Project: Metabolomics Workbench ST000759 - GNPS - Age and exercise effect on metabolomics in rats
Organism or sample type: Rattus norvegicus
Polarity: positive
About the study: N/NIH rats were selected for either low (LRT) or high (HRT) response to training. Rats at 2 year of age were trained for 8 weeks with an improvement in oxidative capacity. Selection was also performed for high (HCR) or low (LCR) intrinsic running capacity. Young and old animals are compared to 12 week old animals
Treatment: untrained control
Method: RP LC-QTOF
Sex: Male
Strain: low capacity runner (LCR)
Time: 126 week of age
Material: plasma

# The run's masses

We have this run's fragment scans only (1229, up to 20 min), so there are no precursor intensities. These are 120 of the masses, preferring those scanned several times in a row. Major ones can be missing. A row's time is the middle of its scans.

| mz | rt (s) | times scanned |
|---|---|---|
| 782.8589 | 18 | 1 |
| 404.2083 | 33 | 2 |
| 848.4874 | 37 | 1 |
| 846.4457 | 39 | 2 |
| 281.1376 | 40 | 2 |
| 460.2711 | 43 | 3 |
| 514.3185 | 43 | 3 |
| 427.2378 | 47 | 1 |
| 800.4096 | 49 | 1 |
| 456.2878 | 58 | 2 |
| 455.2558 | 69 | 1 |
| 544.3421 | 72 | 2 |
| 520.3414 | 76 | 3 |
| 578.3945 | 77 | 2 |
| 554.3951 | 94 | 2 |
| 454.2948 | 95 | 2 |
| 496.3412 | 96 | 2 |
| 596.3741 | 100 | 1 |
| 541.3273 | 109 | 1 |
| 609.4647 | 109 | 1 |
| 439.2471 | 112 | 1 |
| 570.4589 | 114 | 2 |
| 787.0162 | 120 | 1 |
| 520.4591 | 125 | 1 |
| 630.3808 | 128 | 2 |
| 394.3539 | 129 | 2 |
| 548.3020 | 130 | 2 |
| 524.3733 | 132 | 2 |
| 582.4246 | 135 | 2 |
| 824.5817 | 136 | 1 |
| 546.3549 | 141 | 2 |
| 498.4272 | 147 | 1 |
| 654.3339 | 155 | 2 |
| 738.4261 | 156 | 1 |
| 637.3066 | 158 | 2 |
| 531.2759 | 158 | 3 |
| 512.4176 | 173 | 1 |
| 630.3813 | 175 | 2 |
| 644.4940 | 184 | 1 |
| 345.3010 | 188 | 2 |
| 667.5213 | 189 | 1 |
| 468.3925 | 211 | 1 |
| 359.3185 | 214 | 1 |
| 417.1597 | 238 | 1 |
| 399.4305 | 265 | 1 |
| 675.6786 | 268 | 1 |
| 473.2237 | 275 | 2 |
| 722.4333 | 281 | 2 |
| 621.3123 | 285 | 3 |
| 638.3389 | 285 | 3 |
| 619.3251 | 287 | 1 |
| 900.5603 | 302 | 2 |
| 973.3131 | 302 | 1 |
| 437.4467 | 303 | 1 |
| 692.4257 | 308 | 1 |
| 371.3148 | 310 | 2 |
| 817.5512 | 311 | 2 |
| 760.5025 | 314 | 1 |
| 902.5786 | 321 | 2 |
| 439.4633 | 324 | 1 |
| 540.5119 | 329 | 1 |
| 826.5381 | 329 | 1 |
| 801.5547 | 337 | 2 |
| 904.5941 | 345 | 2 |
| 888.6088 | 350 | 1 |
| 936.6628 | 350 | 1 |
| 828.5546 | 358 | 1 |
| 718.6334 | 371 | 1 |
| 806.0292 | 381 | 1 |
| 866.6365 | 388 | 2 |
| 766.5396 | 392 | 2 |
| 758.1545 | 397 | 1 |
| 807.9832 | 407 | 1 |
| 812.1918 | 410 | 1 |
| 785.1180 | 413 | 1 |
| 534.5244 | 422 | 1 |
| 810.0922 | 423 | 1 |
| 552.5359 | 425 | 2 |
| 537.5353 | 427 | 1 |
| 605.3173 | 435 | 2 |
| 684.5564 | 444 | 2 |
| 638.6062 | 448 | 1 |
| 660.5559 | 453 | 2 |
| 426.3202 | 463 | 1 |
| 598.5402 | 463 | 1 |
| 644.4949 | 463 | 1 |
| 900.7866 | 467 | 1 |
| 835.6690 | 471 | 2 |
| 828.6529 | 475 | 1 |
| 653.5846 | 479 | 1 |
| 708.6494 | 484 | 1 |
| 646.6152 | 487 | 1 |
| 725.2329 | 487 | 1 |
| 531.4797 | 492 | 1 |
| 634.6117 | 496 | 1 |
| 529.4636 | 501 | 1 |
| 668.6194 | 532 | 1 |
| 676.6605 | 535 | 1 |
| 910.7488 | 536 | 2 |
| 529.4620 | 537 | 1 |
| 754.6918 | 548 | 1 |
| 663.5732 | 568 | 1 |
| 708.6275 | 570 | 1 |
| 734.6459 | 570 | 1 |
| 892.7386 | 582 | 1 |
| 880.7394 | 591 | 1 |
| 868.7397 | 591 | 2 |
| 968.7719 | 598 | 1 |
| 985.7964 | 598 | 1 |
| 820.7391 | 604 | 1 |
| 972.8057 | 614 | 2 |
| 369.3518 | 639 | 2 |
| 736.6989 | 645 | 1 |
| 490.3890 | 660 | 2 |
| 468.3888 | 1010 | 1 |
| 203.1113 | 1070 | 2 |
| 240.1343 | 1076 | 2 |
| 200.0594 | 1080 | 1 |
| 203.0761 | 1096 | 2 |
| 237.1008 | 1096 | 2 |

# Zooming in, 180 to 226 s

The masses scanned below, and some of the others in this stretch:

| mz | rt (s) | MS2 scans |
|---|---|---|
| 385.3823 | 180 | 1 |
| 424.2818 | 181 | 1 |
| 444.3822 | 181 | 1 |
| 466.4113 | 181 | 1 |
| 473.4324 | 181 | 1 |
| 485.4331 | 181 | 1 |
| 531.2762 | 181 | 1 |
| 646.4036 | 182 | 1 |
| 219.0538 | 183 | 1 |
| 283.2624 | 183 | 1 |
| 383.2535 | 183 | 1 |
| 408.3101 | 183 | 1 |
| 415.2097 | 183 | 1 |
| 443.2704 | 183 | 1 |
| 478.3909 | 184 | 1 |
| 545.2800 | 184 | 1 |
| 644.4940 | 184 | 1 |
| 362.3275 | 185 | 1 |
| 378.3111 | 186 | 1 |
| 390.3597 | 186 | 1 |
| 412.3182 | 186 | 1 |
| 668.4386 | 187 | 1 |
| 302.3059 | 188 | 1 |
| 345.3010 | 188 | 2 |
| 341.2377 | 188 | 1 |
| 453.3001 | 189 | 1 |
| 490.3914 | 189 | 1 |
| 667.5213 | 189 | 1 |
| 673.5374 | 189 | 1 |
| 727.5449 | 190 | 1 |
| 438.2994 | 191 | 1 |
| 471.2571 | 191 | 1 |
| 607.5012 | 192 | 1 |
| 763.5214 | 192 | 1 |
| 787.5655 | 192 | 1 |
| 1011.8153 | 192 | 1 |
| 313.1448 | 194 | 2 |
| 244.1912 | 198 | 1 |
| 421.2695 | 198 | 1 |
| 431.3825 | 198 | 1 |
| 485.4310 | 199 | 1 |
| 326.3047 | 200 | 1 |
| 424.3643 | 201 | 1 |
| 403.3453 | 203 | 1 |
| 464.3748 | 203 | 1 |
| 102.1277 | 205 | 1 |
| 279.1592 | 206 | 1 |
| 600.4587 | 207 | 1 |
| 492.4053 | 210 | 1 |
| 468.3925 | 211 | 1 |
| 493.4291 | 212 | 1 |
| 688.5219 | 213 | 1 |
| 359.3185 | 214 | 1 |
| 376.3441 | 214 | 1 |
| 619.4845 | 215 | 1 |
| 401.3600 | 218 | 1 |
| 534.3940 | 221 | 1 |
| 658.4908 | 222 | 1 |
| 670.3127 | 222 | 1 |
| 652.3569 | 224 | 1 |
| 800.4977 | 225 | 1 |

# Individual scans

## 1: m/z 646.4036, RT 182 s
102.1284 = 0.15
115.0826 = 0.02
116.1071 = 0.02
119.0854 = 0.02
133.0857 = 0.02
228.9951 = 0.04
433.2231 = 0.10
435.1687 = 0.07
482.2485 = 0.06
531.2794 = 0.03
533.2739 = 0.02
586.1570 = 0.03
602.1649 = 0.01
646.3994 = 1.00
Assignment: Low-mass fragments fit 119.0854 C9H11+, 102.1284 C6H16N+.

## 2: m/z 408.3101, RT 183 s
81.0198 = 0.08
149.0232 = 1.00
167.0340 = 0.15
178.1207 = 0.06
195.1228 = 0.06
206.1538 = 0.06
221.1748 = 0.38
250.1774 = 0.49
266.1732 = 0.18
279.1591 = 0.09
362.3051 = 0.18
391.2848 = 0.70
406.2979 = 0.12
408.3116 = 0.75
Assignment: C24H42NO4+; most likely C24H38O4 as [M+NH4]+. No structure assigned. Estimated probability 0.85. Likely class: Benzene and substituted derivatives.
Fragment ions: 149.0232: C8H5O3+; 167.0340: C8H7O4+; 206.1538: C13H20NO+; 221.1748: C11H25O4+; 279.1591: C16H23O4+; 362.3051: C23H40NO2+ loss of CH2O2; 391.2848: C24H39O4+ loss of NH3; 408.3116: C24H42NO4+ precursor

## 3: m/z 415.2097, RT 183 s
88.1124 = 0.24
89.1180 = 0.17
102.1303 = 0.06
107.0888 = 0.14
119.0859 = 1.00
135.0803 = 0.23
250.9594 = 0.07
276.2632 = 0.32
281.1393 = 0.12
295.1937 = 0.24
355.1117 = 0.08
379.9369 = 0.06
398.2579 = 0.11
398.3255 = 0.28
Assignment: Composition C22H32NaO6+; not identified further.

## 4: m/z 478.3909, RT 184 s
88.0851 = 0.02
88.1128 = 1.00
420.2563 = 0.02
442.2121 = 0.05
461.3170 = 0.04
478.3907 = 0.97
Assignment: Ion formula probably C29H52NO4+. Estimated probability 0.72. Likely class: Steroids and steroid derivatives.
Fragment ions: 88.1128: C5H14N+; 478.3907: C29H52NO4+ precursor

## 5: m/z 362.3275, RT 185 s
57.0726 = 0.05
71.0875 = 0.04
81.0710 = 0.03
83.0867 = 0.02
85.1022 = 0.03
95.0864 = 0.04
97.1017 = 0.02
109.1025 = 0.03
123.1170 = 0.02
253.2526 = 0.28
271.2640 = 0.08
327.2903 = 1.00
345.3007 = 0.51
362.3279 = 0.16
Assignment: Probably MG 17:0, C20H40O4, as [M+NH4]+. Estimated probability 0.83.
Fragment ions: 95.0864: C7H11+; 253.2526: C17H33O+; 271.2640: C17H35O2+ loss of C3H9NO2; 327.2903: C20H39O3+ loss of H2O + NH3; 345.3007: C20H41O4+ loss of NH3; 362.3279: C20H44NO4+ precursor

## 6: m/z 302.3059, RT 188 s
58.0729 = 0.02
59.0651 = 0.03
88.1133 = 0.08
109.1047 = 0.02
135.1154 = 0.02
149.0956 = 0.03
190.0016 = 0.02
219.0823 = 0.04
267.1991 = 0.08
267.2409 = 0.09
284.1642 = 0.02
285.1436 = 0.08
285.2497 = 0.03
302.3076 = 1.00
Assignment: Ion formula probably C18H40NO2+.

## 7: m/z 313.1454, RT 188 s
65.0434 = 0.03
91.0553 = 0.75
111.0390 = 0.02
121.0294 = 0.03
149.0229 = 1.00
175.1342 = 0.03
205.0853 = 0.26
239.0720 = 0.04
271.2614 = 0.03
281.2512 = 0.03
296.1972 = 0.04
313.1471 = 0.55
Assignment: Ranked ion formulas (unconfirmed): C19H21O4+ 0.55. Top candidate: [M+H]+ of C19H20O4. Under C19H21O4+: fragment formulas: 205.0853 C12H13O3+, 149.0229 C8H5O3+, 91.0553 C7H7+.

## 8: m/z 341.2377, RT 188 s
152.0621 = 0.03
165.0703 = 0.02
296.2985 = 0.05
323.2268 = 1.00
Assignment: Mass differences fit H2O to 323.2268. Ranked ion formulas (unconfirmed): C17H33N4OS+ 0.50.

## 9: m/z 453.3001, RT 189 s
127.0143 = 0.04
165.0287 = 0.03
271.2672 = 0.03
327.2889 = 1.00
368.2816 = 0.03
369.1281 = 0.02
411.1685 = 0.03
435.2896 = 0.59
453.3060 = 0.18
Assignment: C22H46O7P+; most likely C22H45O7P as [M+H]+. No structure assigned. Estimated probability 0.84. Likely class: Glycerophospholipids.
Fragment ions: 327.2889: C20H39O3+; 435.2896: C22H44O6P+ loss of H2O
Possible structures for C22H45O7P [M+H]+ (probability): CCCCCCCCCCCCCCCCC(=O)OCC(O)COP(=O)(OC)OC (in silico) 0.15; none of these 0.85

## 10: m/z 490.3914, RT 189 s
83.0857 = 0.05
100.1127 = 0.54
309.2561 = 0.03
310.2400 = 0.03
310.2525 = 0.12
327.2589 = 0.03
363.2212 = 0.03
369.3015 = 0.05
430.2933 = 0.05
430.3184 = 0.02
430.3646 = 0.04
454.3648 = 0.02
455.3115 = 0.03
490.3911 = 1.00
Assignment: Ion formula probably C30H52NO4+. Estimated probability 0.80.
Fragment ions: 83.0857: C6H11+; 100.1127: C6H14N+; 310.2400: C18H32NO3+; 369.3015: C22H41O4+; 490.3911: C30H52NO4+ precursor
Possible structures for C30H51NO4 [M+H]+ (probability): CC(CCC(=O)NC1CCCCC1)C1CCC2C3C(O)CC4CC(O)CCC4(C)C3CC(O)C12C 0.08; CC1CCCN(C(=O)CCC(C)C2CCC3C4C(O)CC5CC(O)CCC5(C)C4CC(O)C23C)C1 0.07; CCOC(=O)C1CCC2C3CCC4CC(O)C(OCC)CC4(C)C3C(NC3CCCCC3)CC12C 0.03; none of these 0.82

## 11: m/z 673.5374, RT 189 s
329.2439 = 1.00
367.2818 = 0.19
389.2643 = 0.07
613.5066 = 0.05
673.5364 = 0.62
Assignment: Ranked ion formulas (unconfirmed): C37H73N2O8+ 0.24.

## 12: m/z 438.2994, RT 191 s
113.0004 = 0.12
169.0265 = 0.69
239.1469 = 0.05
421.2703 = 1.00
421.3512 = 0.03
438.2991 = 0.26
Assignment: Ranked ion formulas (unconfirmed): C21H45NO6P+ 0.70; C26H41NNaO3+ 0.16. Under C21H45NO6P+: peaks explained: 421.2703 C21H42O6P+, 169.0265 C4H10O5P+, 113.0004 CH6O4P+.

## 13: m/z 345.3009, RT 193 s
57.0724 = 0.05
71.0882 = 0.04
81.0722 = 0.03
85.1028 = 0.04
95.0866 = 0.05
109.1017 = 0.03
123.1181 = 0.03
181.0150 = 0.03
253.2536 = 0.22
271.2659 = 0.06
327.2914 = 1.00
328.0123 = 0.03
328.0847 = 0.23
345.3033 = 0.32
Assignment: Comes out with scan 5, and the two masses fit one molecule, C20H40O4, as [M+NH4]+ there and [M+H]+ here. A weak lead: MG 17:0, C20H40O4, [M+H]+. A better scan would help confirm this. Estimated probability 0.50.
Fragment ions: 95.0866: C7H11+; 253.2536: C17H33O+ loss of C3H8O3; 327.2914: C20H39O3+ loss of H2O; 345.3033: C20H41O4+ precursor

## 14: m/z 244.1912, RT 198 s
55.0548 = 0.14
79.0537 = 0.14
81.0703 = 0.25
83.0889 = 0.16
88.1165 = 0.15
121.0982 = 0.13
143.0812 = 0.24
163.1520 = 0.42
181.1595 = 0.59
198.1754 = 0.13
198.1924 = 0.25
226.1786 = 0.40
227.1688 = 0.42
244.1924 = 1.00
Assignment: Composition C13H26NO3+; not identified further. A better scan would help confirm this.

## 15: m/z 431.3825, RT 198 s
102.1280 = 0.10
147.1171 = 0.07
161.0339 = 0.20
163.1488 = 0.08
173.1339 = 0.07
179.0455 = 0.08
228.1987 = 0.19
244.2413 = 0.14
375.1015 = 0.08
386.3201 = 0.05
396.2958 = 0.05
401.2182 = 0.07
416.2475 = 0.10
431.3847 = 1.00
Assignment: Low-mass fragments fit 173.1339 C13H17+, 163.1488 C12H19+, 147.1171 C11H15+, 102.1280 C6H16N+.

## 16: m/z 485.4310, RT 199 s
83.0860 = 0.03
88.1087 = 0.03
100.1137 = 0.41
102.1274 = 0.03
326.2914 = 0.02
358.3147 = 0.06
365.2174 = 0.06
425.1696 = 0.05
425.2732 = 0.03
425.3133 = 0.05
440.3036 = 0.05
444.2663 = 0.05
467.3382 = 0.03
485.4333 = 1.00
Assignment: Ion formula probably C28H57N2O4+. A better scan would help confirm this.

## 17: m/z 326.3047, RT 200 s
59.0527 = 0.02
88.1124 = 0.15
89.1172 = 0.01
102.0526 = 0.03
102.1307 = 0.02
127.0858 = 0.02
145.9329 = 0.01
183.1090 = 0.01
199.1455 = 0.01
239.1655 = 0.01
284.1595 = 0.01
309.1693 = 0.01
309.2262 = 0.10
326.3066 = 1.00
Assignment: Ion formula probably C20H40NO2+.

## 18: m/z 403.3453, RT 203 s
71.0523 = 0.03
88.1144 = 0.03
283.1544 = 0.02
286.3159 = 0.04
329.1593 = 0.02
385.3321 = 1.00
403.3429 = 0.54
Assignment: Ranked ion formulas (unconfirmed): C23H47O5+ 0.63; C24H43N4O+ 0.22. Top candidate: [M+H]+ of C23H46O5.

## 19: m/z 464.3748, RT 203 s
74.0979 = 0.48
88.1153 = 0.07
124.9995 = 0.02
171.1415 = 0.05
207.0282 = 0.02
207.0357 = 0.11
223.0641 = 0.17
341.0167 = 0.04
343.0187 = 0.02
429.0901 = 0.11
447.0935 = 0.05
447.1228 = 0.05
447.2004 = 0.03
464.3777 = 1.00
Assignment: Likely siloxane background ion. A better scan would help confirm this. Estimated probability 0.93.

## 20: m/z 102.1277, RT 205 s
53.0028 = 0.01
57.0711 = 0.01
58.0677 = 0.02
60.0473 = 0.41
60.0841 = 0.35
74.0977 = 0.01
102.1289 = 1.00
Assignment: Ion formula probably C6H16N+.

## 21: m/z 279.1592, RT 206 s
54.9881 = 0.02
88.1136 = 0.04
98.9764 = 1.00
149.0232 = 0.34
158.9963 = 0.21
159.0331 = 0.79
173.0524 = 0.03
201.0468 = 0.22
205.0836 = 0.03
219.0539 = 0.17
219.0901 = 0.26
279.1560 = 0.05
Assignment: Ion formula probably C16H23O4+. Possibly formed in the source. Some main peaks are unassigned, so the spectrum may be mixed.

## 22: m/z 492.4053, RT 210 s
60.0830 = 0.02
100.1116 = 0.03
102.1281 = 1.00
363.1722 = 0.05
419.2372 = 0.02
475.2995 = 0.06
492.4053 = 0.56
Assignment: Low-mass fragments fit 102.1281 C6H16N+. Ranked ion formulas (unconfirmed): C30H54NO4+ 0.57. Top candidate: [M+H]+ of C30H53NO4.

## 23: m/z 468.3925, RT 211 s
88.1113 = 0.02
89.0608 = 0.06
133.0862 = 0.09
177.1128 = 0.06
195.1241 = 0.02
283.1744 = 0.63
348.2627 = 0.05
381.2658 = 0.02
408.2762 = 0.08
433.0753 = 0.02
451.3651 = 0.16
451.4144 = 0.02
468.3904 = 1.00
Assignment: [M+NH4]+ of C24H50O7; a weak lead is Hexaethylene glycol monododecyl ether, CCCCCCCCCCCCOCCOCCOCCOCCOCCOCCO or something close to it. Estimated probability 0.51. Likely class: Organooxygen compounds.
Fragment ions: 283.1744: C12H27O7+; 451.3651: C24H51O7+ loss of NH3; 468.3904: C24H54NO7+ precursor
Possible structures for C24H50O7 [M+NH4]+ (probability): Hexaethylene glycol monododecyl ether, CCCCCCCCCCCCOCCOCCOCCOCCOCCOCCO 0.27; CCCCCCCCCCC(C)OCCOCCOCCOCCOCCOCCO (in silico) 0.04; CCCCCCCC(CCCC)OCCOCCOCCOCCOCCOCCO 0.03; none of these 0.66

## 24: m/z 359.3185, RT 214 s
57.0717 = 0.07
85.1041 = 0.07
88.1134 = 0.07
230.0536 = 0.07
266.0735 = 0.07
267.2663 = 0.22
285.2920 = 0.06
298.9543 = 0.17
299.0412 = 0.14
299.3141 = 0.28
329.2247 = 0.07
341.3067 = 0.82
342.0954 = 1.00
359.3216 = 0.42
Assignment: Composition C21H43O4+; not identified further. A better scan would help confirm this.

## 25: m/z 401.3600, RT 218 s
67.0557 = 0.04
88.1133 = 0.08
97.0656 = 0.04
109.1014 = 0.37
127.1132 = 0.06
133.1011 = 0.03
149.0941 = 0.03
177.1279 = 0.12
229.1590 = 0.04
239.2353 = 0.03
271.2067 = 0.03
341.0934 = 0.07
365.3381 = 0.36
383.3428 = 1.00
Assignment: Mass differences fit 2 H2O to 365.3381. Low-mass fragments fit 127.1132 C8H15O+, 109.1014 C8H13+, 88.1133 C5H14N+.

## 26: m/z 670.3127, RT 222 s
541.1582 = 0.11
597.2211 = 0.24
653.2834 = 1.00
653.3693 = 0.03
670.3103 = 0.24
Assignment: Mass differences fit NH3 to 653.2834. Ranked ion formulas (unconfirmed): C38H44N3O8+ 0.17; C32H48NO14+ 0.11.

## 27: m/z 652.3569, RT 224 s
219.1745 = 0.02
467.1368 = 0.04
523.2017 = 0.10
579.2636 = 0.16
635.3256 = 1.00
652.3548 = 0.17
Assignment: Ion formula probably C34H56NO7P2+. Estimated probability 0.57.
Fragment ions: 467.1368: C22H29O7P2+; 523.2017: C26H37O7P2+; 579.2636: C30H45O7P2+ loss of C4H11N; 635.3256: C34H53O7P2+ loss of NH3; 652.3548: C34H56NO7P2+ precursor

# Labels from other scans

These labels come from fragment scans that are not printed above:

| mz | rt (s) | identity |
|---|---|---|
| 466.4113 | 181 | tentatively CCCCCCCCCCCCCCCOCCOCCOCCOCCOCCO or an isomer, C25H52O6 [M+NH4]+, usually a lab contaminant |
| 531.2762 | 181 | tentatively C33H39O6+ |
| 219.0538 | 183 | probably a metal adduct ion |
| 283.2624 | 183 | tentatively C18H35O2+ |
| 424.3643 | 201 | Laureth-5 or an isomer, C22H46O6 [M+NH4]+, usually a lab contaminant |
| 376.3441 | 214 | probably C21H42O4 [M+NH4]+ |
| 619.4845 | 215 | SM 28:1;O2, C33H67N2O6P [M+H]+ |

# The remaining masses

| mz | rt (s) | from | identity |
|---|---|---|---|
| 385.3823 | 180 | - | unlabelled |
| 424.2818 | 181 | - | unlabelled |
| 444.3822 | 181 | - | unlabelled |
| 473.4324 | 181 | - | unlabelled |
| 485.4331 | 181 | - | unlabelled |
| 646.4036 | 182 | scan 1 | unlabelled |
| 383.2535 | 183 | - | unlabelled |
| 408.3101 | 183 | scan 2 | probably C24H38O4 [M+NH4]+ |
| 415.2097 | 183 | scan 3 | probably C22H32NaO6+ |
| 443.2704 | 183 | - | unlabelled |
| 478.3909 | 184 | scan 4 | tentatively C29H52NO4+ |
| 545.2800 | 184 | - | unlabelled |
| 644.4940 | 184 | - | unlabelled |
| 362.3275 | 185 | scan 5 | likely MG 17:0, C20H40O4 [M+NH4]+ |
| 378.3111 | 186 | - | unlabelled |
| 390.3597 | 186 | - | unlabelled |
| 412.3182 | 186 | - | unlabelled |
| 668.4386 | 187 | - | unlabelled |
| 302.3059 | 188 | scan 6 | tentatively C18H40NO2+ |
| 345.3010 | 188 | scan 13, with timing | probably [M+H]+ of the molecule that gives 362.3275 (likely MG 17:0) |
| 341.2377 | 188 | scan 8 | unlabelled |
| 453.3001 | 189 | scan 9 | probably C22H45O7P [M+H]+ |
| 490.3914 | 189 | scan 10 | tentatively C30H52NO4+ |
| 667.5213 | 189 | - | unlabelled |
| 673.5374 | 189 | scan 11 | unlabelled |
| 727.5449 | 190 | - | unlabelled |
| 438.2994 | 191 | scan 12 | unlabelled |
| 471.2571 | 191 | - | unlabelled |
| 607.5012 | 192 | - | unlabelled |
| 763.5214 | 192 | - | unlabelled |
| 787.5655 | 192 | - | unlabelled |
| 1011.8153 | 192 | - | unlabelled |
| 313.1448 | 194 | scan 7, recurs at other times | unlabelled (perhaps background, or a peak's tail) |
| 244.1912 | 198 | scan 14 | probably C13H26NO3+ |
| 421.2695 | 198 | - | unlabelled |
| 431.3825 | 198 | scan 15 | unlabelled |
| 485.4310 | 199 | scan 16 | tentatively C28H57N2O4+ |
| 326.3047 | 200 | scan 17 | tentatively C20H40NO2+ |
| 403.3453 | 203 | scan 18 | unlabelled |
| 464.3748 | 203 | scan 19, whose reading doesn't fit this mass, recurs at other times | unlabelled (perhaps background, or a peak's tail) |
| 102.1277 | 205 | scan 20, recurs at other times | tentatively C6H16N+ (perhaps background, or a peak's tail) |
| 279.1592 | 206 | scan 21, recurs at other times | tentatively C16H23O4+ (the spectrum may be mixed) (perhaps background, or a peak's tail) |
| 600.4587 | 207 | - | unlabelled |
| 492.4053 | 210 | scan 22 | unlabelled |
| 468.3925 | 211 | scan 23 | tentatively Hexaethylene glycol monododecyl ether or an isomer, C24H50O7 [M+NH4]+, usually a lab contaminant |
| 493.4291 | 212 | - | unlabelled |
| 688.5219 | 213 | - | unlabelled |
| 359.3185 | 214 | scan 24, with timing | probably [M+H]+ of the molecule that gives 376.3441 (C21H42O4) |
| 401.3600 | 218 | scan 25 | unlabelled |
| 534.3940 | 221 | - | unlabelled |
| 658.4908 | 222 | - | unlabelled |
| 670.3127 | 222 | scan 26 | unlabelled |
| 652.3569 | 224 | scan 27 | tentatively C34H56NO7P2+ |
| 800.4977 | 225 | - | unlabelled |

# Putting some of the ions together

- At 185 s, 2 masses probably come from one molecule, likely MG 17:0 (C20H40O4): 362.3275 [M+NH4]+ and 345.3010 [M+H]+.
- At 214 s, 2 masses probably come from one molecule, C21H42O4: 376.3441 [M+NH4]+ and 359.3185 [M+H]+.